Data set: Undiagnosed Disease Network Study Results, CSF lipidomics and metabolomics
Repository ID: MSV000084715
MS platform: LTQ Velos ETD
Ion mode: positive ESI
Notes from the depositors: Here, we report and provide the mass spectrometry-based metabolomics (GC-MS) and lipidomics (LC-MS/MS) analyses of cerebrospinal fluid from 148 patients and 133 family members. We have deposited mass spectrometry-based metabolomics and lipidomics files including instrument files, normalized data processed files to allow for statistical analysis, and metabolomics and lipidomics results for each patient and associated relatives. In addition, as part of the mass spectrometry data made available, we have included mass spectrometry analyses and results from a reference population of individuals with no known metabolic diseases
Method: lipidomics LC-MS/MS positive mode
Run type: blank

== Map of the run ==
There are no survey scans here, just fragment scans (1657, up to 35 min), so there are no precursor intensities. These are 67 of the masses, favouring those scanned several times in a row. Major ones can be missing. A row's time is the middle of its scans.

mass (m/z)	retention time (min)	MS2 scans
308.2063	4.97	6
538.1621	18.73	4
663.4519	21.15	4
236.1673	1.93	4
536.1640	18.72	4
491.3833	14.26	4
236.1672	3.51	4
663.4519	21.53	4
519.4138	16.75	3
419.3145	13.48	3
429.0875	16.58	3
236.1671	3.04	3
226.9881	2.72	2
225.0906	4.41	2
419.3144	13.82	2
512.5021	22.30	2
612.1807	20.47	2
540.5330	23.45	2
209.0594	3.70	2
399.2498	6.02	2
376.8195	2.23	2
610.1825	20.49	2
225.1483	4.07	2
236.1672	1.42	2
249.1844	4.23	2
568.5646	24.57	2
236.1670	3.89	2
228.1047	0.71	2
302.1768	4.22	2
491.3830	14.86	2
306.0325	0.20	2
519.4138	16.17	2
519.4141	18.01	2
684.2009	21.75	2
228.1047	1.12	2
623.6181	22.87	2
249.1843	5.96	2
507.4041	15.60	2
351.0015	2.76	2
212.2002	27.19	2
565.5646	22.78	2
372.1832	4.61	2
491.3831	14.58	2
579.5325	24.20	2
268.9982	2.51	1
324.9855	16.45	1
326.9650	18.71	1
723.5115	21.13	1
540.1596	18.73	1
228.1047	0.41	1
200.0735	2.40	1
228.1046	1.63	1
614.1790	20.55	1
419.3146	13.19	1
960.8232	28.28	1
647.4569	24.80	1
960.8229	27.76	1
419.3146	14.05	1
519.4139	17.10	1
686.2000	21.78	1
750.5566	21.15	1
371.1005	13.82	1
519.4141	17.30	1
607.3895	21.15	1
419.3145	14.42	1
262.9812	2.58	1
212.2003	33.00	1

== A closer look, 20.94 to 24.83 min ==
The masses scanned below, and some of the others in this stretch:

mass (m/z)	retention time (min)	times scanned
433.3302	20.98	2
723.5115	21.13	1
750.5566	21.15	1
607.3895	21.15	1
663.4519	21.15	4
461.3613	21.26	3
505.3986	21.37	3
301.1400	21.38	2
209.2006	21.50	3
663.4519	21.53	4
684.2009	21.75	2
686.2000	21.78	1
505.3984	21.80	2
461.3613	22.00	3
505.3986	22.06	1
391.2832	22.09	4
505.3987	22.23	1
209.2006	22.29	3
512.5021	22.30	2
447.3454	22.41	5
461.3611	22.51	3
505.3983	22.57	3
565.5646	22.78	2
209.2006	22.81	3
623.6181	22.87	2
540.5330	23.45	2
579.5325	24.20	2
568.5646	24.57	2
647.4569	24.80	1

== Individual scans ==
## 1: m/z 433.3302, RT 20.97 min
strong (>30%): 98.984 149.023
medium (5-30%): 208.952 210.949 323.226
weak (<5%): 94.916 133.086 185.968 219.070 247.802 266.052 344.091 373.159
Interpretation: Ion formula probably C27H45O4+.
Candidates for C27H44O4 [M+H]+, with the chance of each:
- 2-O-decyl 1-O-nonyl benzene-1,2-dicarboxylate, CCCCCCCCCCOC(=O)c1ccccc1C(=O)OCCCCCCCCC, p=0.16
- other, p=0.84
Peaks:
- 149.023 C8H5O3+

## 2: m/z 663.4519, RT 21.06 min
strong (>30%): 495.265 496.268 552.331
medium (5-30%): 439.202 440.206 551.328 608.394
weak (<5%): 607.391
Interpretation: Tentatively Tris(2,4-di-tert-butylphenyl)phosphate, CC(C)(C)c1ccc(OP(=O)(Oc2ccc(C(C)(C)C)cc2C(C)(C)C)Oc2ccc(C(C)(C)C)cc2C(C)(C)C)c(C(C)(C)C)c1 (C42H63O4P, [M+H]+). Class: Organic phosphoric acids and derivatives.
Candidates for C42H63O4P [M+H]+, with the chance of each:
- Tris(2,4-di-tert-butylphenyl)phosphate, CC(C)(C)c1ccc(OP(=O)(Oc2ccc(C(C)(C)C)cc2C(C)(C)C)Oc2ccc(C(C)(C)C)cc2C(C)(C)C)c(C(C)(C)C)c1, p=0.69
- other, p=0.31
Peaks:
- 439.202 C26H32O4P+
- 495.265 C30H40O4P+ (C12H24 lost)
- 551.328 C34H48O4P+ (C8H16 lost)

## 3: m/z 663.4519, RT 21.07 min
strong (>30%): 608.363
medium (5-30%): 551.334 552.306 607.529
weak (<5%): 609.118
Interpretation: The ion is C42H64O4P+. A better scan would help confirm this. Some main peaks are unassigned, so the spectrum may be mixed.

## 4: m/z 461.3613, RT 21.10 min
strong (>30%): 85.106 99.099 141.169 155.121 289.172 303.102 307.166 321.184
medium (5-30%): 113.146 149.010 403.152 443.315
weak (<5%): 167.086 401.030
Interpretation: Ion formula probably C29H49O4+. A better scan would help confirm this. Some main peaks are unassigned, so the spectrum may be mixed.

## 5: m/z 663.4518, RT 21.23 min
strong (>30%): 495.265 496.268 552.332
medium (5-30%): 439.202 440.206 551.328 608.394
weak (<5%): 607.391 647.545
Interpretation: Tentatively Tris(2,4-di-tert-butylphenyl)phosphate, CC(C)(C)c1ccc(OP(=O)(Oc2ccc(C(C)(C)C)cc2C(C)(C)C)Oc2ccc(C(C)(C)C)cc2C(C)(C)C)c(C(C)(C)C)c1 (C42H63O4P, [M+H]+). Class: Organic phosphoric acids and derivatives.
Candidates for C42H63O4P [M+H]+, with the chance of each:
- Tris(2,4-di-tert-butylphenyl)phosphate, CC(C)(C)c1ccc(OP(=O)(Oc2ccc(C(C)(C)C)cc2C(C)(C)C)Oc2ccc(C(C)(C)C)cc2C(C)(C)C)c(C(C)(C)C)c1, p=0.69
- other, p=0.31
Peaks:
- 439.202 C26H32O4P+
- 495.265 C30H40O4P+ (C12H24 lost)
- 551.328 C34H48O4P+ (C8H16 lost)

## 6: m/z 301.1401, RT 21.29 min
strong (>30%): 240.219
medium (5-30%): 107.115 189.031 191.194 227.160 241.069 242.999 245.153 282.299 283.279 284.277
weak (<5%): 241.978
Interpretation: Ion formula probably C16H22NaO4+. A better scan would help confirm this.

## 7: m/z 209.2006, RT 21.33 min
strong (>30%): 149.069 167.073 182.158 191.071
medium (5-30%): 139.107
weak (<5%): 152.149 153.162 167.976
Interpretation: The ion is C13H25N2+. A better scan would help confirm this. Some main peaks are unassigned, so the spectrum may be mixed.

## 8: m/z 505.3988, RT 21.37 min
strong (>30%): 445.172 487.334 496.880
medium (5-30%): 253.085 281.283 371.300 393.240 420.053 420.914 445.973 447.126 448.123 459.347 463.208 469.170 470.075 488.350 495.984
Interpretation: Ion formula probably C30H53N2O4+. A better scan would help confirm this. Some main peaks are unassigned, so the spectrum may be mixed.

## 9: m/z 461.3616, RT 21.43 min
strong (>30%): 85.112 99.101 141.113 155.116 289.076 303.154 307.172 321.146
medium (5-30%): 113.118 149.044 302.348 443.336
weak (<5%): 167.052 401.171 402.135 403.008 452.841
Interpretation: The ion is C29H49O4+. A better scan would help confirm this. Some main peaks are unassigned, so the spectrum may be mixed.

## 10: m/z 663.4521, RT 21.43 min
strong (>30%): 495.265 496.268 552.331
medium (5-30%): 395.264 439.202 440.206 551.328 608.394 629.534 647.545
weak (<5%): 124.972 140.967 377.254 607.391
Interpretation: Tentatively Tris(2,4-di-tert-butylphenyl)phosphate, CC(C)(C)c1ccc(OP(=O)(Oc2ccc(C(C)(C)C)cc2C(C)(C)C)Oc2ccc(C(C)(C)C)cc2C(C)(C)C)c(C(C)(C)C)c1 (C42H63O4P, [M+H]+).

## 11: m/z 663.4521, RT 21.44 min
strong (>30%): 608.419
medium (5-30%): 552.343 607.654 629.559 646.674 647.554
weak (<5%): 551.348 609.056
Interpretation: The ion is C42H64O4P+. A better scan would help confirm this.

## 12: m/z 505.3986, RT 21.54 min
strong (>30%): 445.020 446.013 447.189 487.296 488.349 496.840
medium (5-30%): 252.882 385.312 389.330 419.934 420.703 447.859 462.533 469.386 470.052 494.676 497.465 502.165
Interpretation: Ion formula probably C30H53N2O4+. A better scan would help confirm this. Some main peaks are unassigned, so the spectrum may be mixed.

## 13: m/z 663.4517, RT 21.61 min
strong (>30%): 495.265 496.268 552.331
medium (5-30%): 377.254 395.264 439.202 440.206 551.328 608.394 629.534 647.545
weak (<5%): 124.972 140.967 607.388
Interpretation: Tentatively Tris(2,4-di-tert-butylphenyl)phosphate, CC(C)(C)c1ccc(OP(=O)(Oc2ccc(C(C)(C)C)cc2C(C)(C)C)Oc2ccc(C(C)(C)C)cc2C(C)(C)C)c(C(C)(C)C)c1 (C42H63O4P, [M+H]+).

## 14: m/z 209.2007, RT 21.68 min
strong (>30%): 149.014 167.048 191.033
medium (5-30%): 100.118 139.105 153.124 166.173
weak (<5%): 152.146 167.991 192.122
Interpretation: The ion is C13H25N2+. A better scan would help confirm this. Some main peaks are unassigned, so the spectrum may be mixed.

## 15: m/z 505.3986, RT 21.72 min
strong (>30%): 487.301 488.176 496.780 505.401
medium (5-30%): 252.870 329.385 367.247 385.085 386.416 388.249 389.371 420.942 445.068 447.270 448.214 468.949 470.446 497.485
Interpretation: Ion formula probably C30H53N2O4+. A better scan would help confirm this. Some main peaks are unassigned, so the spectrum may be mixed.

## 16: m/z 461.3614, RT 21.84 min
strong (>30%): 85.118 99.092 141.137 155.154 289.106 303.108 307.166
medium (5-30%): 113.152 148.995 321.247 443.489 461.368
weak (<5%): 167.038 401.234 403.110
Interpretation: The ion is C29H49O4+. A better scan would help confirm this. Some main peaks are unassigned, so the spectrum may be mixed.

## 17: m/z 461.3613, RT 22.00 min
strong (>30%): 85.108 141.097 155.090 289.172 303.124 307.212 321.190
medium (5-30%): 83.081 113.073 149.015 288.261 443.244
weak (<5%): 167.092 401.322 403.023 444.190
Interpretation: Ion formula probably C29H49O4+. A better scan would help confirm this. Some main peaks are unassigned, so the spectrum may be mixed.

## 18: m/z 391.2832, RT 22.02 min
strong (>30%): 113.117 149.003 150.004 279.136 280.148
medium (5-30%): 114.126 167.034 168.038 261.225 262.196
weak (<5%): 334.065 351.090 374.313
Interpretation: Ion formula probably C24H39O4+. A better scan would help confirm this. Some main peaks are unassigned, so the spectrum may be mixed.

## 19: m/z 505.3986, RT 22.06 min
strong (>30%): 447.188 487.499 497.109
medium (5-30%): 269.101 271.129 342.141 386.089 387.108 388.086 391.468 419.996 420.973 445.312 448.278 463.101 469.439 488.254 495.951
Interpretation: Ion formula probably C30H53N2O4+. A better scan would help confirm this. Some main peaks are unassigned, so the spectrum may be mixed.

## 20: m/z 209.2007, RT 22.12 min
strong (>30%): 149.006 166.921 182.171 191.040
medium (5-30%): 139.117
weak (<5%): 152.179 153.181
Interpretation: The ion is C13H25N2+. A better scan would help confirm this. Some main peaks are unassigned, so the spectrum may be mixed.

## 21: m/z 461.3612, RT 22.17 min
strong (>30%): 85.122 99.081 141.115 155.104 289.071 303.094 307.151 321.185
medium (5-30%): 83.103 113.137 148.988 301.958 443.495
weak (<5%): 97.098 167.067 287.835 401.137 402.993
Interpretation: The ion is C29H49O4+. A better scan would help confirm this. Some main peaks are unassigned, so the spectrum may be mixed.

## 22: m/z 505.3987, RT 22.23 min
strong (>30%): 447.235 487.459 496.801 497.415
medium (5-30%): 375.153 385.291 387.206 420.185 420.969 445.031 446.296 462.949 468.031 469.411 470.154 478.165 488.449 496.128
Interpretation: Ion formula probably C30H53N2O4+. A better scan would help confirm this. Some main peaks are unassigned, so the spectrum may be mixed.

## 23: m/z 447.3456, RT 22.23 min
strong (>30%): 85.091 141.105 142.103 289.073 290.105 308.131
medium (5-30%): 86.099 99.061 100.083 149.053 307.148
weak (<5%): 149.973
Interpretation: Ion formula probably C28H47O4+. A better scan would help confirm this. Some main peaks are unassigned, so the spectrum may be mixed.

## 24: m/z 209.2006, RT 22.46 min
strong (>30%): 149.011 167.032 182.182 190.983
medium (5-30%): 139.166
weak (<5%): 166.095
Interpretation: The ion is C13H25N2+. A better scan would help confirm this. Some main peaks are unassigned, so the spectrum may be mixed.

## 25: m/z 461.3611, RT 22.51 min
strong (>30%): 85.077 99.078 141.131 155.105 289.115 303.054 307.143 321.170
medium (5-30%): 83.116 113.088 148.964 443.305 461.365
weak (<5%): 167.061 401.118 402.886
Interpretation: Ion formula probably C29H49O4+. A better scan would help confirm this. Some main peaks are unassigned, so the spectrum may be mixed.

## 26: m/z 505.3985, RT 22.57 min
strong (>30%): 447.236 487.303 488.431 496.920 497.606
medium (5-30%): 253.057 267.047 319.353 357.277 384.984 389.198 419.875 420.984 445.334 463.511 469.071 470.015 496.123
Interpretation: Ion formula probably C30H53N2O4+. A better scan would help confirm this. Some main peaks are unassigned, so the spectrum may be mixed.

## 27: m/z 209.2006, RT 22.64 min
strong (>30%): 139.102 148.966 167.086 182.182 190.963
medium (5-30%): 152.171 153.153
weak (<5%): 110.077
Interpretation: The ion is C13H25N2+. A better scan would help confirm this. Some main peaks are unassigned, so the spectrum may be mixed.

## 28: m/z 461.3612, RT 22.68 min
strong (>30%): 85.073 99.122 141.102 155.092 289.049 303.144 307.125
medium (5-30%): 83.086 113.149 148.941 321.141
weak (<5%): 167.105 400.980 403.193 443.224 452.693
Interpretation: Ion formula probably C29H49O4+. A better scan would help confirm this. Some main peaks are unassigned, so the spectrum may be mixed.

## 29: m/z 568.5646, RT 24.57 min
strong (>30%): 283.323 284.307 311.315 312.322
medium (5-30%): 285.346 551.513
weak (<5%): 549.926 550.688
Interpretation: The ion is C36H74NO3+. A better scan would help confirm this.

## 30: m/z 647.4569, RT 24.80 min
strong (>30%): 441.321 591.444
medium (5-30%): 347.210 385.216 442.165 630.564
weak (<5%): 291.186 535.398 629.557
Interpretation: The ion is C42H64O3P+. A better scan would help confirm this.

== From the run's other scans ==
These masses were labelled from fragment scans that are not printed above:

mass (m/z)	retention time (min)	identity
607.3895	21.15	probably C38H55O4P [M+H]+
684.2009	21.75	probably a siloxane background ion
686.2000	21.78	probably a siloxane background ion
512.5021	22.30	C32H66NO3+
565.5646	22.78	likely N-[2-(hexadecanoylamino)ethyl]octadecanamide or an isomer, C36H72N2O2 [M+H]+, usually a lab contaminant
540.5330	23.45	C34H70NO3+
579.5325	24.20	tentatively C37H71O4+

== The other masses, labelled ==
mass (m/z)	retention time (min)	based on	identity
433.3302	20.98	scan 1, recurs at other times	tentatively C27H45O4+ (perhaps background, or a peak's tail)
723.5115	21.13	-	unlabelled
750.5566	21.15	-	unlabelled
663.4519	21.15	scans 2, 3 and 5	tentatively Tris(2,4-di-tert-butylphenyl)phosphate, C42H63O4P [M+H]+, usually a lab contaminant
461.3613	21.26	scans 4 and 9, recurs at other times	tentatively C29H49O4+ (the spectrum may be mixed) (perhaps background, or a peak's tail)
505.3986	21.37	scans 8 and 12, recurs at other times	tentatively C30H53N2O4+ (the spectrum may be mixed) (perhaps background, or a peak's tail)
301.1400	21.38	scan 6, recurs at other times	tentatively C16H22NaO4+ (perhaps background, or a peak's tail)
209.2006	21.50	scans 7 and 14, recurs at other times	probably C13H25N2+ (the spectrum may be mixed) (perhaps background, or a peak's tail)
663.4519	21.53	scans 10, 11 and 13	tentatively Tris(2,4-di-tert-butylphenyl)phosphate, C42H63O4P [M+H]+, usually a lab contaminant
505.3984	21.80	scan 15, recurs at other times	tentatively C30H53N2O4+ (the spectrum may be mixed) (perhaps background, or a peak's tail)
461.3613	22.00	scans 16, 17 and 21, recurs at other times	probably C29H49O4+ (the spectrum may be mixed) (perhaps background, or a peak's tail)
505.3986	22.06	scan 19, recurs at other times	tentatively C30H53N2O4+ (the spectrum may be mixed) (perhaps background, or a peak's tail)
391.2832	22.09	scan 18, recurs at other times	tentatively C24H39O4+ (the spectrum may be mixed) (perhaps background, or a peak's tail)
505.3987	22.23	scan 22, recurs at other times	tentatively C30H53N2O4+ (the spectrum may be mixed) (perhaps background, or a peak's tail)
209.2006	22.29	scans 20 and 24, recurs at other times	probably C13H25N2+ (the spectrum may be mixed) (perhaps background, or a peak's tail)
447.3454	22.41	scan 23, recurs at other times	tentatively C28H47O4+ (the spectrum may be mixed) (perhaps background, or a peak's tail)
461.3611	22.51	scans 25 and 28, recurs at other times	tentatively C29H49O4+ (the spectrum may be mixed) (perhaps background, or a peak's tail)
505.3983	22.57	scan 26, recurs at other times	tentatively C30H53N2O4+ (the spectrum may be mixed) (perhaps background, or a peak's tail)
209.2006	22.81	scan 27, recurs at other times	probably C13H25N2+ (the spectrum may be mixed) (perhaps background, or a peak's tail)
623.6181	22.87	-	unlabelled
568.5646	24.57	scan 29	probably C36H74NO3+
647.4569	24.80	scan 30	probably C42H64O3P+